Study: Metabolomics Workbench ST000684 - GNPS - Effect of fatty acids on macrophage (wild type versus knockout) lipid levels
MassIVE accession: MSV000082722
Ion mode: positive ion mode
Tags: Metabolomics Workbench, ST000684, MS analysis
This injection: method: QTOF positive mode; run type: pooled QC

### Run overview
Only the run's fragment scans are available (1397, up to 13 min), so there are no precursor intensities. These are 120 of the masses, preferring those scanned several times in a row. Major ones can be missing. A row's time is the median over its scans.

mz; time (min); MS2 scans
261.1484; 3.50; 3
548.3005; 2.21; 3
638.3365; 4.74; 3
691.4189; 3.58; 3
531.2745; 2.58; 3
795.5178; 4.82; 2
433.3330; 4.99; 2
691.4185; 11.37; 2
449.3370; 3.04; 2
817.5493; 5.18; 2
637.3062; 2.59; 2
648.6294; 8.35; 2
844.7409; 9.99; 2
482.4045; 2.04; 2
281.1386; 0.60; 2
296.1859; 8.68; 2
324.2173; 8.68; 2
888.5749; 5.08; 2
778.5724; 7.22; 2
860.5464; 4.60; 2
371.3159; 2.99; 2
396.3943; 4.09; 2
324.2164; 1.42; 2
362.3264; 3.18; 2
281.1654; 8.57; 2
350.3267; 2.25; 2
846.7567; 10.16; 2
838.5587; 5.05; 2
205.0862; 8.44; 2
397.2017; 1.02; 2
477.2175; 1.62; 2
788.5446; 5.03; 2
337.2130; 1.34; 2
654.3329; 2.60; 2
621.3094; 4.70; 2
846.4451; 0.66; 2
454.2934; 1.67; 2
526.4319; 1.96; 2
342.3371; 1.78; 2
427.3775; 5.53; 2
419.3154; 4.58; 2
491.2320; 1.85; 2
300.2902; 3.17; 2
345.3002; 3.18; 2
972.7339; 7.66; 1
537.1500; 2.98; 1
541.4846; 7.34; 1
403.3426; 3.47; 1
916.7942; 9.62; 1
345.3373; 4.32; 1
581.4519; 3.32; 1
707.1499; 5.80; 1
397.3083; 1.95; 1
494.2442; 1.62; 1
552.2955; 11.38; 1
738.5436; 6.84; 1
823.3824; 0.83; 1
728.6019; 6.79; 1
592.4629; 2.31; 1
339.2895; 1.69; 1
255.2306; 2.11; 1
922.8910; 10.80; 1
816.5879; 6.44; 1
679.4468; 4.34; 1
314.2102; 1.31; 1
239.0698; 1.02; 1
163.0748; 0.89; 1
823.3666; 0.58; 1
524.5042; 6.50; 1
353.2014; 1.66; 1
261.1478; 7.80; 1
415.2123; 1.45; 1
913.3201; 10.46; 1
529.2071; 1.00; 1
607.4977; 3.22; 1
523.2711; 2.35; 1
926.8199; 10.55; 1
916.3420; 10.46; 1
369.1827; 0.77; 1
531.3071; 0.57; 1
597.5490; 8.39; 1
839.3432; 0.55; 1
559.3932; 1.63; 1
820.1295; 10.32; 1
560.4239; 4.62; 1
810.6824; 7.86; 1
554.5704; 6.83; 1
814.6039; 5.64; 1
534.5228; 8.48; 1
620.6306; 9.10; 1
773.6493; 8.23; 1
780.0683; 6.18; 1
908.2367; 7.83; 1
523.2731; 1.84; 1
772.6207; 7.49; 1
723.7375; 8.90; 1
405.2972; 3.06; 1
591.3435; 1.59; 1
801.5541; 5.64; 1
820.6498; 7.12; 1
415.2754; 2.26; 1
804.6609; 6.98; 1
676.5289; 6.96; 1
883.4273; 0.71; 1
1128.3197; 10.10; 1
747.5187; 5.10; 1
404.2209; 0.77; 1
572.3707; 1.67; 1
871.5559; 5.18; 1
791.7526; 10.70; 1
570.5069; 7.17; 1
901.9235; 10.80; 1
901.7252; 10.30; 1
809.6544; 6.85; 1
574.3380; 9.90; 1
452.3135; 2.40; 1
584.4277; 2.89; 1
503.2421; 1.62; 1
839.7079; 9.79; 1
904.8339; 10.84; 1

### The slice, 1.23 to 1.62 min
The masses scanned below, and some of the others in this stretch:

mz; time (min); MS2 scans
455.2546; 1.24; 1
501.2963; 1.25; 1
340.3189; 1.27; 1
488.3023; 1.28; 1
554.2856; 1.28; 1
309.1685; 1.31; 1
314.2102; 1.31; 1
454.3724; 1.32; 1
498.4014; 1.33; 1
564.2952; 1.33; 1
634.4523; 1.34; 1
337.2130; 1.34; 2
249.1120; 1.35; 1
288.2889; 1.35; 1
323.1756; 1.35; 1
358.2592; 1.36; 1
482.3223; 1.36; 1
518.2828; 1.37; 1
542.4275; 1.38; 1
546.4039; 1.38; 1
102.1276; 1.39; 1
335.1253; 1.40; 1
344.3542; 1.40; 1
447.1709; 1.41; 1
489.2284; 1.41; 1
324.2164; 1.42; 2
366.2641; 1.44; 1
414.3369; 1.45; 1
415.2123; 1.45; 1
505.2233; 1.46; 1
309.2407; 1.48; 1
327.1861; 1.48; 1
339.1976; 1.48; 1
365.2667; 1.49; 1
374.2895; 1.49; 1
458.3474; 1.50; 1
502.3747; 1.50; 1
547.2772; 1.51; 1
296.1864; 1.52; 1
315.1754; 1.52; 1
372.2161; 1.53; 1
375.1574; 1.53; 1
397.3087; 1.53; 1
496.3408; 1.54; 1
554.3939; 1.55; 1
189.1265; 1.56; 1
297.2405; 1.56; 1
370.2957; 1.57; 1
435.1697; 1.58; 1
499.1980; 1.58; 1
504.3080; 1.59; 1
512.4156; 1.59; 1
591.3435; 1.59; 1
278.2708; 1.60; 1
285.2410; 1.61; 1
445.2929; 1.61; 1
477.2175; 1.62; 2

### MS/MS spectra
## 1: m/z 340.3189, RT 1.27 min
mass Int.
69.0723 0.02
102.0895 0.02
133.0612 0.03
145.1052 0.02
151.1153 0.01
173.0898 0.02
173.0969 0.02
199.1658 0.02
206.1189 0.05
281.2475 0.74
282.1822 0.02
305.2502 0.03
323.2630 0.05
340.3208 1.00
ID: Best ion formula, uncertain: C21H42NO2+. This scan alone may not settle the call. Confidence 0.84.
Peaks: m/z 340.3208 C21H42NO2+ (precursor); m/z 281.2475 C18H33O2+

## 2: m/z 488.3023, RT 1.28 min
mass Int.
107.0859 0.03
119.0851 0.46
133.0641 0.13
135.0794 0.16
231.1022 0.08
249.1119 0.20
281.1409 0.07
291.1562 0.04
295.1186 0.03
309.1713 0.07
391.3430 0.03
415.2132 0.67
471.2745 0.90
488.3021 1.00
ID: Best ion formula, uncertain: C28H42NO6+. This scan alone may not settle the call. Confidence 0.81.
Peaks: m/z 488.3021 C28H42NO6+ (precursor); m/z 471.2745 C28H39O6+; m/z 415.2132 C24H31O6+; m/z 309.1713 C17H25O5+; m/z 249.1119 C14H17O4+; m/z 231.1022 C14H15O3+; m/z 133.0641 C9H9O+; m/z 119.0851 C9H11+

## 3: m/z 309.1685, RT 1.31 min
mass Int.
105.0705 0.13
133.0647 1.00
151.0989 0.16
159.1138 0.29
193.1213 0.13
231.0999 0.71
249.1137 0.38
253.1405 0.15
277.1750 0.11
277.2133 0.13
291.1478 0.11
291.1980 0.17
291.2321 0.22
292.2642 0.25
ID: Best ion formula, uncertain: C17H25O5+. This scan alone may not settle the call.

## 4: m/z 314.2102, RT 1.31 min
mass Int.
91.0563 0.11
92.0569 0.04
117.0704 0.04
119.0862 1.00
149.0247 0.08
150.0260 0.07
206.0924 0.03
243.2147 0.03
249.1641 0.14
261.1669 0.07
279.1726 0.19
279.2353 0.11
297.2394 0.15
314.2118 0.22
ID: Neutral losses: H2O + NH3 to 279.1726. Fragments with one fitting formula: 119.0862 C9H11+. Candidate ion formulas, none certain: C20H28NO2+, score 0.22. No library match.

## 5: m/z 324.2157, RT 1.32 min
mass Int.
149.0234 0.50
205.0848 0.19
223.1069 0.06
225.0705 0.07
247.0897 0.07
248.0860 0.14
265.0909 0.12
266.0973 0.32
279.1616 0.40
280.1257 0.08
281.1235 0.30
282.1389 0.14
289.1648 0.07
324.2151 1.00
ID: Likely calcium adduct ion: CaC12H34N3O4+. Confidence 0.51.

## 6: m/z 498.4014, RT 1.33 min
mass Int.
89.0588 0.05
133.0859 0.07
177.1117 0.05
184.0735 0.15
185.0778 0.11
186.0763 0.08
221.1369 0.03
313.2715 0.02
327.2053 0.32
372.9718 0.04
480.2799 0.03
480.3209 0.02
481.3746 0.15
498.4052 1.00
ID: Neutral losses: NH3 to 481.3746. Fragments with one fitting formula: 89.0588 C4H9O2+. No confident formula. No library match.

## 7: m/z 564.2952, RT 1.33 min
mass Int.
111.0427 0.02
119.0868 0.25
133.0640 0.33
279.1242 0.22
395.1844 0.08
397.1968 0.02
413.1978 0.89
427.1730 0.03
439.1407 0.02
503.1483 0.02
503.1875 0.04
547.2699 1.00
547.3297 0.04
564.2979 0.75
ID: Likely formula C33H38O7 ([M+NH4]+, ion C33H42NO7+). Confidence 0.77.
Peaks: m/z 564.2979 C33H42NO7+ (precursor); m/z 547.2699 C33H39O7+; m/z 413.1978 C24H29O6+; m/z 395.1844 C24H27O5+; m/z 279.1242 C15H19O5+; m/z 133.0640 C9H9O+

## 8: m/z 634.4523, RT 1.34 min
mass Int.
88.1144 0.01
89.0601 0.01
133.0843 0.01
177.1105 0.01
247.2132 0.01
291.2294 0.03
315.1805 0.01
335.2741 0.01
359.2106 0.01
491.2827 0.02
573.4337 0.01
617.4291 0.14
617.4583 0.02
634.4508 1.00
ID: Nonoxynol-9, CCCCCCCCCc1ccc(OCCOCCOCCOCCOCCOCCOCCOCCOCCO)cc1 or a close isomer (C33H60O10, [M+NH4]+). Confidence 0.95. Likely class: Phenol ethers.
Ranked candidates for C33H60O10 [M+NH4]+: Nonoxynol-9, CCCCCCCCCc1ccc(OCCOCCOCCOCCOCCOCCOCCOCCOCCO)cc1 (44%); CCC(C)CCC(CC)c1ccc(OCCOCCOCCOCCOCCOCCOCCOCCOCCO)cc1 (7%); CCC(C)CC(C)(CC)c1ccc(OCCOCCOCCOCCOCCOCCOCCOCCOCCO)cc1 (6%); CCCCCCC(C)(C)c1ccc(OCCOCCOCCOCCOCCOCCOCCOCCOCCO)cc1 (4%); something else (39%)
Peaks: m/z 634.4508 C33H64NO10+ (precursor); m/z 617.4291 C33H61O10+; m/z 573.4337 C32H61O8+; m/z 491.2827 C24H43O10+; m/z 335.2741 C25H35+; m/z 315.1805 C16H27O6+; m/z 89.0601 C4H9O2+

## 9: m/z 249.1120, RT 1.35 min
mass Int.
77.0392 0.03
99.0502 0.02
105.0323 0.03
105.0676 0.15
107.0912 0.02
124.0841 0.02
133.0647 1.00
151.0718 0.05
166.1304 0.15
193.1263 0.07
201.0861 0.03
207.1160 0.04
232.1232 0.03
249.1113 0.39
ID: Candidate ion formulas, none certain: C14H17O4+, score 0.43. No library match.

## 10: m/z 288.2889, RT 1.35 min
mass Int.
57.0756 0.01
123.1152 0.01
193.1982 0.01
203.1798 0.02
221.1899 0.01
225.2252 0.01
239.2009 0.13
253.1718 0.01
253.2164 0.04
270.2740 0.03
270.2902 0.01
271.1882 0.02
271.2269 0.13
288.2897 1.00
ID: No confident formula. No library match.

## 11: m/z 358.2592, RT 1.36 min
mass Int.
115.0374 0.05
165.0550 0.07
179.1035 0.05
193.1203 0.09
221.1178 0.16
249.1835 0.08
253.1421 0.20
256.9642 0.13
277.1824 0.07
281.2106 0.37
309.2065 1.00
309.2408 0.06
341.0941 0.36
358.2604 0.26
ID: Best ion formula, uncertain: C19H36NO5+. Confidence 0.54.
Peaks: m/z 358.2604 C19H36NO5+ (precursor); m/z 309.2065 C18H29O4+; m/z 281.2106 C17H29O3+; m/z 249.1835 C16H25O2+; m/z 165.0550 C9H9O3+

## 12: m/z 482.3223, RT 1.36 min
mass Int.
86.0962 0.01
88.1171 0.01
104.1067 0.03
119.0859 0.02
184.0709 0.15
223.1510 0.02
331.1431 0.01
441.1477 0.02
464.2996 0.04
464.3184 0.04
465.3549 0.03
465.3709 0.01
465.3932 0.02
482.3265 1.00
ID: Fragments with one fitting formula: 119.0859 C9H11+, 104.1067 C5H14NO+, 86.0962 C5H12N+. Possible markers: 104.1067 (choline). No confident formula. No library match.

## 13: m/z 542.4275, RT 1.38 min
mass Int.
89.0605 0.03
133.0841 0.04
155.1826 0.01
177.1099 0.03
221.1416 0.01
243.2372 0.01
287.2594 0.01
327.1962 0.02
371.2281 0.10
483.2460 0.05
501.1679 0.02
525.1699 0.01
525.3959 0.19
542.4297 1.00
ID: Fragments with one fitting formula: 89.0605 C4H9O2+. Possible markers: 89.0605 (polyethylene glycol unit). No confident formula. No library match.

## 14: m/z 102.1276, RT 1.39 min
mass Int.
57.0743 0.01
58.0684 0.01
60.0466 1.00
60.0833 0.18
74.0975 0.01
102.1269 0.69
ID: Best ion formula, uncertain: C6H16N+.

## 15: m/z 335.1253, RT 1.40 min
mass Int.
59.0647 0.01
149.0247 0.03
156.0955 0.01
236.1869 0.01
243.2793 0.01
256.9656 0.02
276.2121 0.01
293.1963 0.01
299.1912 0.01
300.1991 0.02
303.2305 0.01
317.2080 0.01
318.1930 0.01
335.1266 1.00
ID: Composition C19H20NaO4+; not identified further. Another ion of the same compound would help confirm this.

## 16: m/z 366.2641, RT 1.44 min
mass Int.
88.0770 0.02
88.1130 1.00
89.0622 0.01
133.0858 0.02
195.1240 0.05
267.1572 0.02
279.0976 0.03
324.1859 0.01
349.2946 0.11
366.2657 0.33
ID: Fragments with one fitting formula: 88.1130 C5H14N+. Candidate ion formulas, none certain: C21H36NO4+, score 0.65. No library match.

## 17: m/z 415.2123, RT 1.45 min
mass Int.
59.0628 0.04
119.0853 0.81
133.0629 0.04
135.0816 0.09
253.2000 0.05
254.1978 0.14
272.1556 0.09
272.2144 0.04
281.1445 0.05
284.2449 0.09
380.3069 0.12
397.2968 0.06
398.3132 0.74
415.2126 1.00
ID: Best ion formula, uncertain: C24H31O6+.

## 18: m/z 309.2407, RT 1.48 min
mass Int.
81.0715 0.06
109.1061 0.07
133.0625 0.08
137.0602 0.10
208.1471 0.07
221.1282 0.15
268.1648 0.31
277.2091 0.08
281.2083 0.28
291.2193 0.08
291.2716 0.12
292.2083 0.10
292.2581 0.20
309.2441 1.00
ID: Neutral losses: C2H4 to 281.2083. No confident formula. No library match.

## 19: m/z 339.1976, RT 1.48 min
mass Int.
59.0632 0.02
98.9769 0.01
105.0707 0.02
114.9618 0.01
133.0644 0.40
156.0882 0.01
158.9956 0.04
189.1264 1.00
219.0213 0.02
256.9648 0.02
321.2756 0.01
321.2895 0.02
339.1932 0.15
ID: Composition C22H27O3+; not identified further. Confidence 0.99.
Peaks: m/z 339.1932 C22H27O3+ (precursor); m/z 189.1264 C13H17O+; m/z 133.0644 C9H9O+

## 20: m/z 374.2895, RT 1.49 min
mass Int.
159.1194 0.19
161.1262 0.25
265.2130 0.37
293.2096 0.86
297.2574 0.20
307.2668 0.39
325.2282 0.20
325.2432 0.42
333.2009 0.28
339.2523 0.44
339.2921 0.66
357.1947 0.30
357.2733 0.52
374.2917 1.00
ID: Best ion formula, uncertain: C20H40NO5+. This scan alone may not settle the call. Some main peaks are unassigned, so the spectrum may be mixed.

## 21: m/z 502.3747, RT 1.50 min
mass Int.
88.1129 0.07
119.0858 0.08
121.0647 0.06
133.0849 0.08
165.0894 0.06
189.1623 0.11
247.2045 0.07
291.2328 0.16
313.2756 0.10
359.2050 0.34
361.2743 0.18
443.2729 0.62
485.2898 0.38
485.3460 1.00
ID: Best ion formula, uncertain: C27H52NO7+.

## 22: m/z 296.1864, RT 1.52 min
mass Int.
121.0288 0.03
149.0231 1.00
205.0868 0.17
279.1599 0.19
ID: [M+NH4]+ of C16H22O4; probably Dibutyl phthalate, CCCCOC(=O)c1ccccc1C(=O)OCCCC or a near isomer. Confidence 0.90. Likely class: Benzene and substituted derivatives.
Ranked candidates for C16H22O4 [M+NH4]+: Dibutyl phthalate, CCCCOC(=O)c1ccccc1C(=O)OCCCC (45%); Diisobutyl phthalate, CC(C)COC(=O)c1ccccc1C(=O)OCC(C)C (3%); something else (52%)
Peaks: m/z 279.1599 C16H23O4+; m/z 149.0231 C8H5O3+

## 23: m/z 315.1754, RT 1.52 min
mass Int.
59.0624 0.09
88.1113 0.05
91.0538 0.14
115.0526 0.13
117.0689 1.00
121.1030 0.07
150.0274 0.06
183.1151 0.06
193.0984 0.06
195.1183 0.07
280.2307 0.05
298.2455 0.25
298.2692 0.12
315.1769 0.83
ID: Fragments with one fitting formula: 91.0538 C7H7+, 88.1113 C5H14N+. No confident formula. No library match.

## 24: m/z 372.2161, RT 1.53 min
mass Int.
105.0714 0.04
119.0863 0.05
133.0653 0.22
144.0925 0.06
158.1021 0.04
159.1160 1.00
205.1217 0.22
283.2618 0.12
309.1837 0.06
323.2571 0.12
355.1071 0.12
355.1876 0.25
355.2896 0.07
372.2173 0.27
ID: Best ion formula, uncertain: C22H30NO4+. This scan alone may not settle the call. Confidence 0.77.
Peaks: m/z 372.2173 C22H30NO4+ (precursor); m/z 309.1837 C21H25O2+; m/z 205.1217 C13H17O2+; m/z 159.1160 C12H15+; m/z 133.0653 C9H9O+; m/z 119.0863 C9H11+

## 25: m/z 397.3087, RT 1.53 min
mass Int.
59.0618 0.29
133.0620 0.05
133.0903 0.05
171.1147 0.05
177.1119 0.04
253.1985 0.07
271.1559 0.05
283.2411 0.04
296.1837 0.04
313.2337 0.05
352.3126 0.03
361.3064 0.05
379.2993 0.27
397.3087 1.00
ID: Best ion formula, uncertain: C27H41O2+. This scan alone may not settle the call.

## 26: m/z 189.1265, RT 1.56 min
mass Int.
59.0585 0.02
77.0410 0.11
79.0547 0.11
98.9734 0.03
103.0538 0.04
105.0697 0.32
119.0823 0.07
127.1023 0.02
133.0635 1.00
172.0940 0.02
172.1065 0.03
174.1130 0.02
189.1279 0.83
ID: Neutral losses: C4H8 to 133.0635. Fragments with one fitting formula: 105.0697 C8H9+, 79.0547 C6H7+. No confident formula. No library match.

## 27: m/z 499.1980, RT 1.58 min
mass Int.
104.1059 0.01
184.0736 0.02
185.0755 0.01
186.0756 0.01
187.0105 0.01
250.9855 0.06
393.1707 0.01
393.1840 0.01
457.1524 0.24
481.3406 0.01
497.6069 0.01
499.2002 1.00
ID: Best ion formula, uncertain: C22H38NaO7P2+. Another ion of the same compound would help confirm this. Confidence 0.71.
Peaks: m/z 499.2002 C22H38NaO7P2+ (precursor); m/z 457.1524 C19H32NaO7P2+

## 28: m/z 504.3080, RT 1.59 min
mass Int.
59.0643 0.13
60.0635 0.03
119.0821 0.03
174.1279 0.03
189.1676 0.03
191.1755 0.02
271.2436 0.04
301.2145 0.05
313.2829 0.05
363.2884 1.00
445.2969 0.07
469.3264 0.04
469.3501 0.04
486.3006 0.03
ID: LPE 20:3, C25H46NO7P, [M+H]+; lysophosphatidylethanolamine by its class-specific fragments. The chain is known only by its carbons and double bonds.
Peaks: m/z 363.2884 C23H39O3+

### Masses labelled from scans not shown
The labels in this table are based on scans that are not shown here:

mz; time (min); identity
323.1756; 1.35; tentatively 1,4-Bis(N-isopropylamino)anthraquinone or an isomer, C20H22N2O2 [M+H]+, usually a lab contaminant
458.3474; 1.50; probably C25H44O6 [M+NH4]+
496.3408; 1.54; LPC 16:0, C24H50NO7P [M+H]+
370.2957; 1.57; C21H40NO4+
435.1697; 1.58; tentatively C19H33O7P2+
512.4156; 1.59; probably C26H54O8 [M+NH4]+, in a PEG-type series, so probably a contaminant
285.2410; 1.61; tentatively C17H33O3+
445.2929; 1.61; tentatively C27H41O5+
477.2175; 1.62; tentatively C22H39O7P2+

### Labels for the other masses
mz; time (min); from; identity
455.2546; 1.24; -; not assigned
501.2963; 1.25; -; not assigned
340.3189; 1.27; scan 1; tentatively C21H42NO2+
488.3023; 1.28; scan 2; tentatively C28H42NO6+
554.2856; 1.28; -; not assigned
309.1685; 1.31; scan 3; tentatively C17H25O5+
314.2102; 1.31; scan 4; not assigned
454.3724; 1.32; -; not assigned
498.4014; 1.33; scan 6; not assigned
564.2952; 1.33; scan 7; probably C33H38O7 [M+NH4]+
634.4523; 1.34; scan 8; Nonoxynol-9 or an isomer, C33H60O10 [M+NH4]+, usually a lab contaminant
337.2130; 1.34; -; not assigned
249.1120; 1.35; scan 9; not assigned
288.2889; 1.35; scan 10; not assigned
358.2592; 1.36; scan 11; tentatively C19H36NO5+
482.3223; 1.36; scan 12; not assigned
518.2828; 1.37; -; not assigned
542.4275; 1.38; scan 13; not assigned
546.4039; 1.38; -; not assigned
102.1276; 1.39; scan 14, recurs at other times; tentatively C6H16N+ (perhaps background, or a peak's tail)
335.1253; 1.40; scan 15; probably C19H20NaO4+
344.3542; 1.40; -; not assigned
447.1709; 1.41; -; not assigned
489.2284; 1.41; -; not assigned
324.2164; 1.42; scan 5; probably a calcium adduct ion
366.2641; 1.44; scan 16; not assigned
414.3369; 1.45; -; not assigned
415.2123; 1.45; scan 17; tentatively C24H31O6+
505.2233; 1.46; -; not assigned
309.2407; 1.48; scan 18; not assigned
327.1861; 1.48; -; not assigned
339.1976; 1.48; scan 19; C22H27O3+
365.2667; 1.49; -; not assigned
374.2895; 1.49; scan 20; tentatively C20H40NO5+ (the spectrum may be mixed)
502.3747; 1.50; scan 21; tentatively C27H52NO7+
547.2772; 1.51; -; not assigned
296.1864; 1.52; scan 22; likely Dibutyl phthalate or an isomer, C16H22O4 [M+NH4]+, usually a lab contaminant
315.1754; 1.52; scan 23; not assigned
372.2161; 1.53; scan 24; tentatively C22H30NO4+
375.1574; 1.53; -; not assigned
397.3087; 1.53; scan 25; tentatively C27H41O2+
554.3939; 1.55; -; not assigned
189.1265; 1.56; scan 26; not assigned
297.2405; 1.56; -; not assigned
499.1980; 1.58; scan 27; tentatively C22H38NaO7P2+
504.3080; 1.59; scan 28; LPE 20:3, C25H46NO7P [M+H]+
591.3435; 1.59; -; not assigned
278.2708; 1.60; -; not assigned